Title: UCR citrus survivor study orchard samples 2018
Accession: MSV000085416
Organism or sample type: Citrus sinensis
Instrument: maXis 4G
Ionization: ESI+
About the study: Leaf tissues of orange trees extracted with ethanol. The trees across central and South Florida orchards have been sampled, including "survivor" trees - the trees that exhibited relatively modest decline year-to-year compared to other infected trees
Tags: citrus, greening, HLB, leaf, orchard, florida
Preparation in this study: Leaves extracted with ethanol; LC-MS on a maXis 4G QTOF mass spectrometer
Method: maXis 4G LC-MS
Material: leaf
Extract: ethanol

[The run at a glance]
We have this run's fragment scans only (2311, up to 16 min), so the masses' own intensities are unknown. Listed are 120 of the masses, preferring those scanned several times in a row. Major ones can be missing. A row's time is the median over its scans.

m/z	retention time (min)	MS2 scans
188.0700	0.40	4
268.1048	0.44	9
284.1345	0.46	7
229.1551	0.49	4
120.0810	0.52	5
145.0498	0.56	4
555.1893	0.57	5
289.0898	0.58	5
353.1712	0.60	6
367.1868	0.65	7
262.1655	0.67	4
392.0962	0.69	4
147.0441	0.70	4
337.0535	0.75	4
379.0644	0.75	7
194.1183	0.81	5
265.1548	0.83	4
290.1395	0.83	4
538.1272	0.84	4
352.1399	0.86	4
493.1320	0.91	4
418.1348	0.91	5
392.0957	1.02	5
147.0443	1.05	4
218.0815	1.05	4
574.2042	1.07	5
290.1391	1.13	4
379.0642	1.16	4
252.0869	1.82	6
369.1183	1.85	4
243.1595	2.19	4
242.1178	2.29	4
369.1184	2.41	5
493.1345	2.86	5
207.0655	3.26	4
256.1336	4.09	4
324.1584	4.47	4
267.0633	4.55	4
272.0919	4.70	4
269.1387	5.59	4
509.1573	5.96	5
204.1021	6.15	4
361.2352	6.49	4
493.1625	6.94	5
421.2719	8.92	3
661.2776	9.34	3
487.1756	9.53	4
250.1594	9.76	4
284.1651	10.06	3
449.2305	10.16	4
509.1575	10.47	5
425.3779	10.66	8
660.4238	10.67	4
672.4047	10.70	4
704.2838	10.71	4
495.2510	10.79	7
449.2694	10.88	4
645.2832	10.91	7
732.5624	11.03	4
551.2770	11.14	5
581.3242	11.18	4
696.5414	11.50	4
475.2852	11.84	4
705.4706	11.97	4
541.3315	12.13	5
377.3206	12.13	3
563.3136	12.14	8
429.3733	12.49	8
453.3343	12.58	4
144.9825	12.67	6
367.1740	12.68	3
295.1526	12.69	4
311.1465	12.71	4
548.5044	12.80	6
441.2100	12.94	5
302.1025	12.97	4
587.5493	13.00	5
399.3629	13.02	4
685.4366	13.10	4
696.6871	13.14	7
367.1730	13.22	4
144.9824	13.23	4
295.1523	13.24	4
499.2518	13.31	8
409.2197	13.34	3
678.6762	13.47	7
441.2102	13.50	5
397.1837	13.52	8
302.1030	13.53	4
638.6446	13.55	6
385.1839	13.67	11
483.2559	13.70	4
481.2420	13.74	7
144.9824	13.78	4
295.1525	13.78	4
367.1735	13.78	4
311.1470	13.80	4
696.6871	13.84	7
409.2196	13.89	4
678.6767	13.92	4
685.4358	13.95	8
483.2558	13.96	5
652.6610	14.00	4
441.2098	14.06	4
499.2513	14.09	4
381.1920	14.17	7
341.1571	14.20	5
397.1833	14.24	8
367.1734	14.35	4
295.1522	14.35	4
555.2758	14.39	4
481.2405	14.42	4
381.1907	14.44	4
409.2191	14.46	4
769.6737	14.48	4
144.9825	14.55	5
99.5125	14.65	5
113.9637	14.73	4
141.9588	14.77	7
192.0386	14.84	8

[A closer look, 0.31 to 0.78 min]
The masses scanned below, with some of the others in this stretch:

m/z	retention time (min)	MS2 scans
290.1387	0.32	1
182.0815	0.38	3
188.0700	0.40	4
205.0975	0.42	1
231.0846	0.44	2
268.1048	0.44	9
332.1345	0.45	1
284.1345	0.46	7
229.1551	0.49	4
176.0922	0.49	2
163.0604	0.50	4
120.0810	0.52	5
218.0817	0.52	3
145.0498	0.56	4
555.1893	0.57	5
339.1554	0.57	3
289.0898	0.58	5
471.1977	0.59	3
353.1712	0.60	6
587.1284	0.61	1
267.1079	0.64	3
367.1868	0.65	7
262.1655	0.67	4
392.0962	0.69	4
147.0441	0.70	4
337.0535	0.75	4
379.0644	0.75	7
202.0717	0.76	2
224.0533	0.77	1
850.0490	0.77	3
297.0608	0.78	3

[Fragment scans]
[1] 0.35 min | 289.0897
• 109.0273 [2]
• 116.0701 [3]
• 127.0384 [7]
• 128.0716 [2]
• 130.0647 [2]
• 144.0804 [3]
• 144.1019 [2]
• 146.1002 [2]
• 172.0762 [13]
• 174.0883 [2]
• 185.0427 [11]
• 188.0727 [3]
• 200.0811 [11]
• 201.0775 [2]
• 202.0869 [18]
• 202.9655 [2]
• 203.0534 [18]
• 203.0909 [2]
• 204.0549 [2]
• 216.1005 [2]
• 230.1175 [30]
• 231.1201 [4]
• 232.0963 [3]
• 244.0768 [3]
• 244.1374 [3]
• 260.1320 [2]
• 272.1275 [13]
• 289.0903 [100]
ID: Ion formula C10H18NaO8+; adduct and structure open.

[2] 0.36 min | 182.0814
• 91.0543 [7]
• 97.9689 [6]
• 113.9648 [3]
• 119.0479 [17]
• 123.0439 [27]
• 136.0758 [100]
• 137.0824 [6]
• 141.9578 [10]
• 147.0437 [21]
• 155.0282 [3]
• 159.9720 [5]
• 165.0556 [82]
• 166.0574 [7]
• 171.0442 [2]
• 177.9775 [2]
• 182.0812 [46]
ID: C9H11NO3, seen as [M+H]+. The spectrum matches Tyrosine, NC(Cc1ccc(O)cc1)C(=O)O (MSI level 2). Compound class: Organic acids and derivatives / Carboxylic acids and derivatives.
Peak formulas, by exact mass:
182.0812 precursor
165.0556 C9H9O3+ (NH3 lost)
147.0437 C9H7O2+ (H2O + NH3 lost)
136.0758 C8H10NO+ (CH2O2 lost)
123.0439 C7H7O2+ (C2H5NO lost)
91.0543 C7H7+ (C2H5NO3 lost)

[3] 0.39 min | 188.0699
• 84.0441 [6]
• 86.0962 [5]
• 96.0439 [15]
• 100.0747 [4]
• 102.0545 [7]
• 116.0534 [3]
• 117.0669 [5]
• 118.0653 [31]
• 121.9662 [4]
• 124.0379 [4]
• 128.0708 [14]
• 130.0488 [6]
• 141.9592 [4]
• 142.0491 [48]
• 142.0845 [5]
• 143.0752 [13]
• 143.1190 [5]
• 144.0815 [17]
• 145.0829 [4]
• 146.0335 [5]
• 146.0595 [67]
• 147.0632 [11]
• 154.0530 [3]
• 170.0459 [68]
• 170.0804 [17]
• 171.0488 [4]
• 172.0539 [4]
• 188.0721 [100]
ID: Ion formula C11H10NO2+; adduct and structure open.

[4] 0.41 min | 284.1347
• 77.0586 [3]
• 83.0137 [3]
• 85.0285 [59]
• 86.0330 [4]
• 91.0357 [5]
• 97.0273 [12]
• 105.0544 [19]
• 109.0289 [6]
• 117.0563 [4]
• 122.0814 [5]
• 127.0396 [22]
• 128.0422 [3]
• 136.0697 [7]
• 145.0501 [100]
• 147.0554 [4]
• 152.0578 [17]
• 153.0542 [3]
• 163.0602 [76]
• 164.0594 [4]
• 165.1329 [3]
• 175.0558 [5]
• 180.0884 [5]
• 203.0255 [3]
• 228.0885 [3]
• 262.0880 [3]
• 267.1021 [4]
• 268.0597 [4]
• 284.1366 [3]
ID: Ion C10H22NO8+, likely [M+NH4]+ of C10H18O8; structure open. Estimated probability 0.96.
Peak formulas, by exact mass:
284.1366 precursor
163.0602 C6H11O5+
145.0501 C6H9O4+
127.0396 C6H7O3+
109.0289 C6H5O2+
105.0544 C4H9O3+
85.0285 C4H5O2+

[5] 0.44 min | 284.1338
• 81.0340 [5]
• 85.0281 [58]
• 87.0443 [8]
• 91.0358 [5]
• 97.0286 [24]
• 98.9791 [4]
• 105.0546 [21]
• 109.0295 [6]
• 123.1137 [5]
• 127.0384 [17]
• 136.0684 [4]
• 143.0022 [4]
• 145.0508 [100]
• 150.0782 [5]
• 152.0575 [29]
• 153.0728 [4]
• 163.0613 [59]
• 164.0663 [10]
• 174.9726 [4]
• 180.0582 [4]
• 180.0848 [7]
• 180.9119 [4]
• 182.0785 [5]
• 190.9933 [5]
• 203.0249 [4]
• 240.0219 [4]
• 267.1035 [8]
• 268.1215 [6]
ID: Tentative composition C10H22NO8+. This ion alone may not settle the call.

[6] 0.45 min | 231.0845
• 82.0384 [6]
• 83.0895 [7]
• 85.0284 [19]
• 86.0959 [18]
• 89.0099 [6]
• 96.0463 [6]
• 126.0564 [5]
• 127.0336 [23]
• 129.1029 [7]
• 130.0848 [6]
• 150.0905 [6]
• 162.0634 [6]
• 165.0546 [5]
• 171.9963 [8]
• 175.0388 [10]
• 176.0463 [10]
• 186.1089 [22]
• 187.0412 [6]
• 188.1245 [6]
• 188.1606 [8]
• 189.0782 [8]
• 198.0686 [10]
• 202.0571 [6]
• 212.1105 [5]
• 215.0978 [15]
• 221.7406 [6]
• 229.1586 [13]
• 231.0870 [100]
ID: By mass alone: 85.0284 C4H5O2+. Formula: undetermined. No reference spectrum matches.

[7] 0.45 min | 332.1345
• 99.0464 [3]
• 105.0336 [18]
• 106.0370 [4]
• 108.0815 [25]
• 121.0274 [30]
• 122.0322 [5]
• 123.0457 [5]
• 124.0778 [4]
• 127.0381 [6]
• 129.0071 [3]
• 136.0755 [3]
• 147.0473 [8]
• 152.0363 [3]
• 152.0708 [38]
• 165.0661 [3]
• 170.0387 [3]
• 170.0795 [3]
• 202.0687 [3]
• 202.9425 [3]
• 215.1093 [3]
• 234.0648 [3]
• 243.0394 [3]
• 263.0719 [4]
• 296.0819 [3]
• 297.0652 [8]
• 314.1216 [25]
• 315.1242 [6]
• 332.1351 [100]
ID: Ion formula C14H22NO8+; adduct and structure open. This scan alone may not settle the call.

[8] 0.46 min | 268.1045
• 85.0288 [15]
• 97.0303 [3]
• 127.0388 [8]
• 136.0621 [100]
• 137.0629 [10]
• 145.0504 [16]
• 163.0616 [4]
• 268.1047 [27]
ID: Tentatively Adenosine, Nc1ncnc2c1ncn2C1OC(CO)C(O)C1O (C10H13N5O4, [M+H]+). Estimated probability 0.52.
Peak formulas, by exact mass:
268.1047 precursor
136.0621 C5H6N5+
127.0388 C6H7O3+
85.0288 C4H5O2+
Ranked candidates for C10H13N5O4 [M+H]+:
Adenosine, Nc1ncnc2c1ncn2C1OC(CO)C(O)C1O, p=52%
not listed, p=48%

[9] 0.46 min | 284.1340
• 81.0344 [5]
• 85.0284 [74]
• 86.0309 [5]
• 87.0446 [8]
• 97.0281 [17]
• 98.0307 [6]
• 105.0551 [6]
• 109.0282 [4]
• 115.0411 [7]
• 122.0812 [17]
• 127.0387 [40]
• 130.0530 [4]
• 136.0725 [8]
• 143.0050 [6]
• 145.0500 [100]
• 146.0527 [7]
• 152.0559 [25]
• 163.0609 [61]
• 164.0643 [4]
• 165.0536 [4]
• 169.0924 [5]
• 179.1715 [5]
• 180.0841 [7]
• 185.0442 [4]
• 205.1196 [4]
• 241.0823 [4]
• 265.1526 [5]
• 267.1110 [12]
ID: Ion formula C10H22NO8+; adduct and structure open. Estimated probability 0.99.
Peak formulas, by exact mass:
163.0609 C6H11O5+
152.0559 C4H10NO5+
145.0500 C6H9O4+
127.0387 C6H7O3+
105.0551 C4H9O3+
97.0281 C5H5O2+
87.0446 C4H7O2+
85.0284 C4H5O2+
81.0344 C5H5O+

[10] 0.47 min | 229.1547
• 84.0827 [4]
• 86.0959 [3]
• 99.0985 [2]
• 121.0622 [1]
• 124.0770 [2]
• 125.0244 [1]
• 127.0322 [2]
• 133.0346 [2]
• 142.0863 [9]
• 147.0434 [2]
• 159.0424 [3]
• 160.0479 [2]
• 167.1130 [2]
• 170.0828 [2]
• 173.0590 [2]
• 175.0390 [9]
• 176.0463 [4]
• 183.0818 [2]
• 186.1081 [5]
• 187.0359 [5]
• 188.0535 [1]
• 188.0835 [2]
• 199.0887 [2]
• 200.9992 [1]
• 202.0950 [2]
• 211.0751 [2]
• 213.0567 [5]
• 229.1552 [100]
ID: Tentative composition C11H21N2O3+. The call may need more than this one scan.

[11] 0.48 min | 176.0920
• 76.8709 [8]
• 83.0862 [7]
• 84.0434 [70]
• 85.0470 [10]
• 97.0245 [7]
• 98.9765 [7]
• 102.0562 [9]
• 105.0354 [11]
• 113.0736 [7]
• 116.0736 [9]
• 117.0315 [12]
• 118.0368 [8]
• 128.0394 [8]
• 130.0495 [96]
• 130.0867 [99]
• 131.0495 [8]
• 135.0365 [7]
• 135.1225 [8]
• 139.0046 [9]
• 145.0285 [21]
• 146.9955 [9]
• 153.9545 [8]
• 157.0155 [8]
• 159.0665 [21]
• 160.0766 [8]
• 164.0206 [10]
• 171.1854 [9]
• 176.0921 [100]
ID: Tentatively Poly(gamma-ethyl L-glutamate), CCOC(=O)CCC(N)C(=O)O (C7H13NO4, [M+H]+). Estimated probability 0.63. Likely class: Carboxylic acids and derivatives. This scan alone may not settle the call.
Peak formulas, by exact mass:
176.0921 precursor
130.0867 C6H12NO2+ (CH2O2 lost)
130.0495 C5H8NO3+ (C2H6O lost)
83.0862 C6H11+ (CH3NO4 lost)
Ranked candidates for C7H13NO4 [M+H]+:
Poly(gamma-ethyl L-glutamate), CCOC(=O)CCC(N)C(=O)O, p=63%
not listed, p=37%

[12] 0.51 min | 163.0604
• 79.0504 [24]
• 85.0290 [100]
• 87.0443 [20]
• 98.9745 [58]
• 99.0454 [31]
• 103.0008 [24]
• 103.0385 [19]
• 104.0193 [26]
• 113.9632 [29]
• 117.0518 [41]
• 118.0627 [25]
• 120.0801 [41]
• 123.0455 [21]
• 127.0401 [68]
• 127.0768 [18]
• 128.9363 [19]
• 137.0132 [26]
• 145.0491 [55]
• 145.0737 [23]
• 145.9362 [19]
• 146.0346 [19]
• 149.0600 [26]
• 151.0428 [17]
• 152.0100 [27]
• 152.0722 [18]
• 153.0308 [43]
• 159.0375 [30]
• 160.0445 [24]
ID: Neutral losses: H2O to 145.0491, 2 H2O to 127.0401, C2H4O2 to 103.0385, CH2O2 + H2O to 99.0454. By mass alone: 146.0346 C7H4N3O+, 87.0443 C4H7O2+, 85.0290 C4H5O2+. Formula: undetermined. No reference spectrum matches.

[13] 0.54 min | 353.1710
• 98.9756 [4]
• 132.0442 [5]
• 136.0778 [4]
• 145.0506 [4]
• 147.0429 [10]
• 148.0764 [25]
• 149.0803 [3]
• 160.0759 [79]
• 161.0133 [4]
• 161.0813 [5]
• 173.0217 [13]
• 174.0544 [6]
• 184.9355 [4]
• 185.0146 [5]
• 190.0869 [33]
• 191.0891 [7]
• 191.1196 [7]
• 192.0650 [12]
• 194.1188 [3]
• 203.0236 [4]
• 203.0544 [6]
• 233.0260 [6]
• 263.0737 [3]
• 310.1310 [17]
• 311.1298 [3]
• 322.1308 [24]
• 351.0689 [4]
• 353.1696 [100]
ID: Tentative composition C17H25N2O6+. Estimated probability 0.84.
Peak formulas, by exact mass:
353.1696 precursor
203.0544 C8H11O6+
192.0650 C10H10NO3+
190.0869 C11H12NO2+
174.0544 C10H8NO2+
160.0759 C10H10NO+
148.0764 C9H10NO+
145.0506 C6H9O4+
132.0442 C8H6NO+

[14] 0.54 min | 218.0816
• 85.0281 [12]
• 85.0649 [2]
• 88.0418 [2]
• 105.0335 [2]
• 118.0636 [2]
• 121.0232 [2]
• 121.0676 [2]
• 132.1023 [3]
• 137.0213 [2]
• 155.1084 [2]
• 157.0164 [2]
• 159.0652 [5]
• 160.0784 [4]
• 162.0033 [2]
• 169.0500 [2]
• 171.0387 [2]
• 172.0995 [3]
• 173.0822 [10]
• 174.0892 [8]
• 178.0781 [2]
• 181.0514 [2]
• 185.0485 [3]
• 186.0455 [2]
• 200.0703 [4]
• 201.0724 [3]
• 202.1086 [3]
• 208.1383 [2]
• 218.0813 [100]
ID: Ion C12H12NO3+, likely [M+H]+ of C12H11NO3; structure open.

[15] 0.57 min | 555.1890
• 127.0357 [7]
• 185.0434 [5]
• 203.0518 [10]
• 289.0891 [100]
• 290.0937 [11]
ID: Tentative composition C20H36NaO16+. Estimated probability 0.78.
Peak formulas, by exact mass:
289.0891 C10H18NaO8+

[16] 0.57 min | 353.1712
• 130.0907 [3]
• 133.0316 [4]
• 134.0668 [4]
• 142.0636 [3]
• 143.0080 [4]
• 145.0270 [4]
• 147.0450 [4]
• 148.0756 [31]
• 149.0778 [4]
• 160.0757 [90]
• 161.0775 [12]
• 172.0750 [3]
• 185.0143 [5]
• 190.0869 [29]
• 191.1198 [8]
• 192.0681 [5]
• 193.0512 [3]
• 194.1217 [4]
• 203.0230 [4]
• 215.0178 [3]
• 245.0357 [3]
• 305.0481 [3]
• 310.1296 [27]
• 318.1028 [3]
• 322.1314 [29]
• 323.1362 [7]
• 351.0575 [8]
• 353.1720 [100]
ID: Ion C17H25N2O6+, likely [M+H]+ of C17H24N2O6; structure open. Estimated probability 0.96.
Peak formulas, by exact mass:
353.1720 precursor
310.1296 C15H20NO6+ (C2H5N lost)
190.0869 C11H12NO2+
160.0757 C10H10NO+
148.0756 C9H10NO+
147.0450 C9H7O2+
143.0080 C4H3N2O4+
Ranked candidates for C17H24N2O6 [M+H]+:
CNCCc1c[nH]c2ccc(OC3OC(CO)C(O)C(O)C3O)cc12, p=48%
not listed, p=52%

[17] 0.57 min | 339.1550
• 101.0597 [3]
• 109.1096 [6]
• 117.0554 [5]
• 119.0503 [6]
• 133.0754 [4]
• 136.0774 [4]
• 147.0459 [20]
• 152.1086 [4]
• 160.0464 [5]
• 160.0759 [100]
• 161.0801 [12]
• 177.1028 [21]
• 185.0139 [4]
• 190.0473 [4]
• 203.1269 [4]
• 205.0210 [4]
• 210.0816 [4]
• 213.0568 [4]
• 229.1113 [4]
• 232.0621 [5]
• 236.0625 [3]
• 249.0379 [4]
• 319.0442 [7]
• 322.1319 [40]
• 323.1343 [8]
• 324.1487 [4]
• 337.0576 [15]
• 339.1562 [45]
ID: Tentative composition C16H23N2O6+. Estimated probability 0.60.
Peak formulas, by exact mass:
339.1562 precursor
177.1028 C10H13N2O+
160.0759 C10H10NO+
117.0554 C5H9O3+

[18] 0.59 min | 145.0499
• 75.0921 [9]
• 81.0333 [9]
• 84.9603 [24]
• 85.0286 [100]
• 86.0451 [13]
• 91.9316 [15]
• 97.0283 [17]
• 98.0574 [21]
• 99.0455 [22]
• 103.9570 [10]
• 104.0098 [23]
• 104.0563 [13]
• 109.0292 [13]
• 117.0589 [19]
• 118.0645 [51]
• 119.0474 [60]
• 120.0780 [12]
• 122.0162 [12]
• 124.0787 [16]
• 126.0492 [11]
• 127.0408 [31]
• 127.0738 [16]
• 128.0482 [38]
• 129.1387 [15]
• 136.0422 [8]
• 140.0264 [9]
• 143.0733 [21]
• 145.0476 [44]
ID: Ion formula C6H9O4+; adduct and structure open. May be an in-source fragment.

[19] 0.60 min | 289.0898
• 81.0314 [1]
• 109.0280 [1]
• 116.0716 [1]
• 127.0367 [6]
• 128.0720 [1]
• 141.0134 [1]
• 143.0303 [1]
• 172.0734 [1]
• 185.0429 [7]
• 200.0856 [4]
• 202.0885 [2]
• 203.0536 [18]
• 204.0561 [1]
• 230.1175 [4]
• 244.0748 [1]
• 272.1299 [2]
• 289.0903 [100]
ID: Ion C10H18NaO8+, likely [M+Na]+ of C10H18O8; structure open. Estimated probability 0.95. Likely class: Organooxygen compounds.
Peak formulas, by exact mass:
289.0903 precursor
203.0536 C6H12NaO6+ (C4H6O2 lost)
185.0429 C6H10NaO5+
127.0367 C4H8NaO3+
81.0314 C3H6NaO+
Ranked candidates for C10H18O8 [M+Na]+:
CC(C)(OC1OC(CO)C(O)C(O)C1O)C(=O)O, p=46%
CC(C)(O)C(=O)OC1OC(CO)C(O)C(O)C1O (in silico), p=4%
not listed, p=50%

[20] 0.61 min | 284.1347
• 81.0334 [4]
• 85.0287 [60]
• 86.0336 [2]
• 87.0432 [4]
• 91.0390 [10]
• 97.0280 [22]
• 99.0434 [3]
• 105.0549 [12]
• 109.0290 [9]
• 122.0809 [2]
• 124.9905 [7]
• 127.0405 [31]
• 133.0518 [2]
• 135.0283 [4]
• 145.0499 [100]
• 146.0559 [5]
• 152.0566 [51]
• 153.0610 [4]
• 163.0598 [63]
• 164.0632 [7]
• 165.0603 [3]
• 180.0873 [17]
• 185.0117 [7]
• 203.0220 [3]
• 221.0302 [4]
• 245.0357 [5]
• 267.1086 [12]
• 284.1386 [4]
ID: Ion C10H22NO8+, likely [M+NH4]+ of C10H18O8; structure open. Estimated probability 0.99.
Peak formulas, by exact mass:
267.1086 C10H19O8+ (NH3 lost)
180.0873 C6H14NO5+
163.0598 C6H11O5+
145.0499 C6H9O4+
135.0283 C4H7O5+
109.0290 C6H5O2+
105.0549 C4H9O3+
97.0280 C5H5O2+
91.0390 C3H7O3+
87.0432 C4H7O2+
85.0287 C4H5O2+

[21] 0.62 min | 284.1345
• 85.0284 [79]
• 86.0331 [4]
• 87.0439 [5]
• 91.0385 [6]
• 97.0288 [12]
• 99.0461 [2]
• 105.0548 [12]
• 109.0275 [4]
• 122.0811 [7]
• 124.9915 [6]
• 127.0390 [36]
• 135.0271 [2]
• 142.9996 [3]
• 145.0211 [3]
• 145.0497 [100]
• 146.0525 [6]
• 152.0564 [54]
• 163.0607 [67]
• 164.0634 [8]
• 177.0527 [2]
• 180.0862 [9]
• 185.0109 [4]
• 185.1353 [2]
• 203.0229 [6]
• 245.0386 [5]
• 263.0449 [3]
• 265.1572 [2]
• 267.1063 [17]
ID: Ion formula C10H22NO8+; adduct and structure open. Estimated probability 0.99.
Peak formulas, by exact mass:
180.0862 C6H14NO5+
163.0607 C6H11O5+
152.0564 C4H10NO5+
145.0497 C6H9O4+
127.0390 C6H7O3+
109.0275 C6H5O2+
105.0548 C4H9O3+
97.0288 C5H5O2+
91.0385 C3H7O3+
87.0439 C4H7O2+
85.0284 C4H5O2+

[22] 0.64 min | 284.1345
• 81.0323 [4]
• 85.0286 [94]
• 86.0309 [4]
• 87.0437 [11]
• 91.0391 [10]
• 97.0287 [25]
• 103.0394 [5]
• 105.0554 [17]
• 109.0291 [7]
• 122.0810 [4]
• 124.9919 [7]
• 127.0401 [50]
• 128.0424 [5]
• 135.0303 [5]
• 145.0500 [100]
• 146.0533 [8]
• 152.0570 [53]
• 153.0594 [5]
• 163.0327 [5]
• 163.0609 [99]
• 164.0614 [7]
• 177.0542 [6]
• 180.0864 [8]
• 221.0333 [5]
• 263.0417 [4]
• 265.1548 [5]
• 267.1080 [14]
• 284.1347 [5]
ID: Ion C10H22NO8+, likely [M+NH4]+ of C10H18O8; structure open. Estimated probability 0.98.
Peak formulas, by exact mass:
284.1347 precursor
267.1080 C10H19O8+ (NH3 lost)
180.0864 C6H14NO5+
163.0609 C6H11O5+
145.0500 C6H9O4+
109.0291 C6H5O2+
105.0554 C4H9O3+
103.0394 C4H7O3+
97.0287 C5H5O2+
91.0391 C3H7O3+
87.0437 C4H7O2+
85.0286 C4H5O2+

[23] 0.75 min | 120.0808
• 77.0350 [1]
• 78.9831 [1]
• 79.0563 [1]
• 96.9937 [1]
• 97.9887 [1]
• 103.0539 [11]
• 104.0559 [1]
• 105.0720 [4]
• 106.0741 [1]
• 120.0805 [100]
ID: Ion formula C8H10N+; adduct and structure open. Estimated probability 1.00.
Peak formulas, by exact mass:
120.0805 precursor
103.0539 C8H7+ (NH3 lost)

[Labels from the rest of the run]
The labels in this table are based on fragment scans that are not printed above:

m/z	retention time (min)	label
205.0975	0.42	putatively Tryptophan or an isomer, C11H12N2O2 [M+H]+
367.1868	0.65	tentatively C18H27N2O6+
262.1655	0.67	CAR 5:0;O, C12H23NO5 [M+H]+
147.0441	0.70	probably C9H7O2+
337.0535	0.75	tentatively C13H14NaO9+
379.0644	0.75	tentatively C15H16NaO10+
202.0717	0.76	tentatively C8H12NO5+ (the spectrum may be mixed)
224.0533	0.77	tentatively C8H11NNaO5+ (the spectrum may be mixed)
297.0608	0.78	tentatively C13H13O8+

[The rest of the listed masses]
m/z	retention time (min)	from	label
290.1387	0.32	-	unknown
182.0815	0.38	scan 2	putatively Tyrosine, C9H11NO3 [M+H]+
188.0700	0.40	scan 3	probably C11H10NO2+
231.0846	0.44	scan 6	unknown
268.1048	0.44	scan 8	tentatively Adenosine, C10H13N5O4 [M+H]+
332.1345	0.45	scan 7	probably C14H22NO8+
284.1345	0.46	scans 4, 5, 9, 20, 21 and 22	probably C10H18O8 [M+NH4]+
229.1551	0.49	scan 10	tentatively C11H21N2O3+
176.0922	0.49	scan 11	tentatively Poly(gamma-ethyl L-glutamate), C7H13NO4 [M+H]+
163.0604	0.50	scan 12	unknown
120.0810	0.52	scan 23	C8H10N+
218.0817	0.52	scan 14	probably C12H11NO3 [M+H]+
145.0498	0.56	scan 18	probably C6H9O4+
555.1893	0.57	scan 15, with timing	probably [2M+Na]+ of the molecule that gives 289.0898 (C10H18O8)
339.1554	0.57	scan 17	tentatively C16H23N2O6+
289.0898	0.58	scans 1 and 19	probably C10H18O8 [M+Na]+
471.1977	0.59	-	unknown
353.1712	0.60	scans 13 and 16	probably C17H24N2O6 [M+H]+
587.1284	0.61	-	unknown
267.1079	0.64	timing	probably [M+H]+ of the molecule that gives 289.0898 (C10H18O8)
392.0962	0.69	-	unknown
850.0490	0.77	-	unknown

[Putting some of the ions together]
- At 0.58 min, 3 masses probably come from one molecule, C10H18O8: 289.0898 [M+Na]+, 267.1079 [M+H]+ and 555.1893 [2M+Na]+.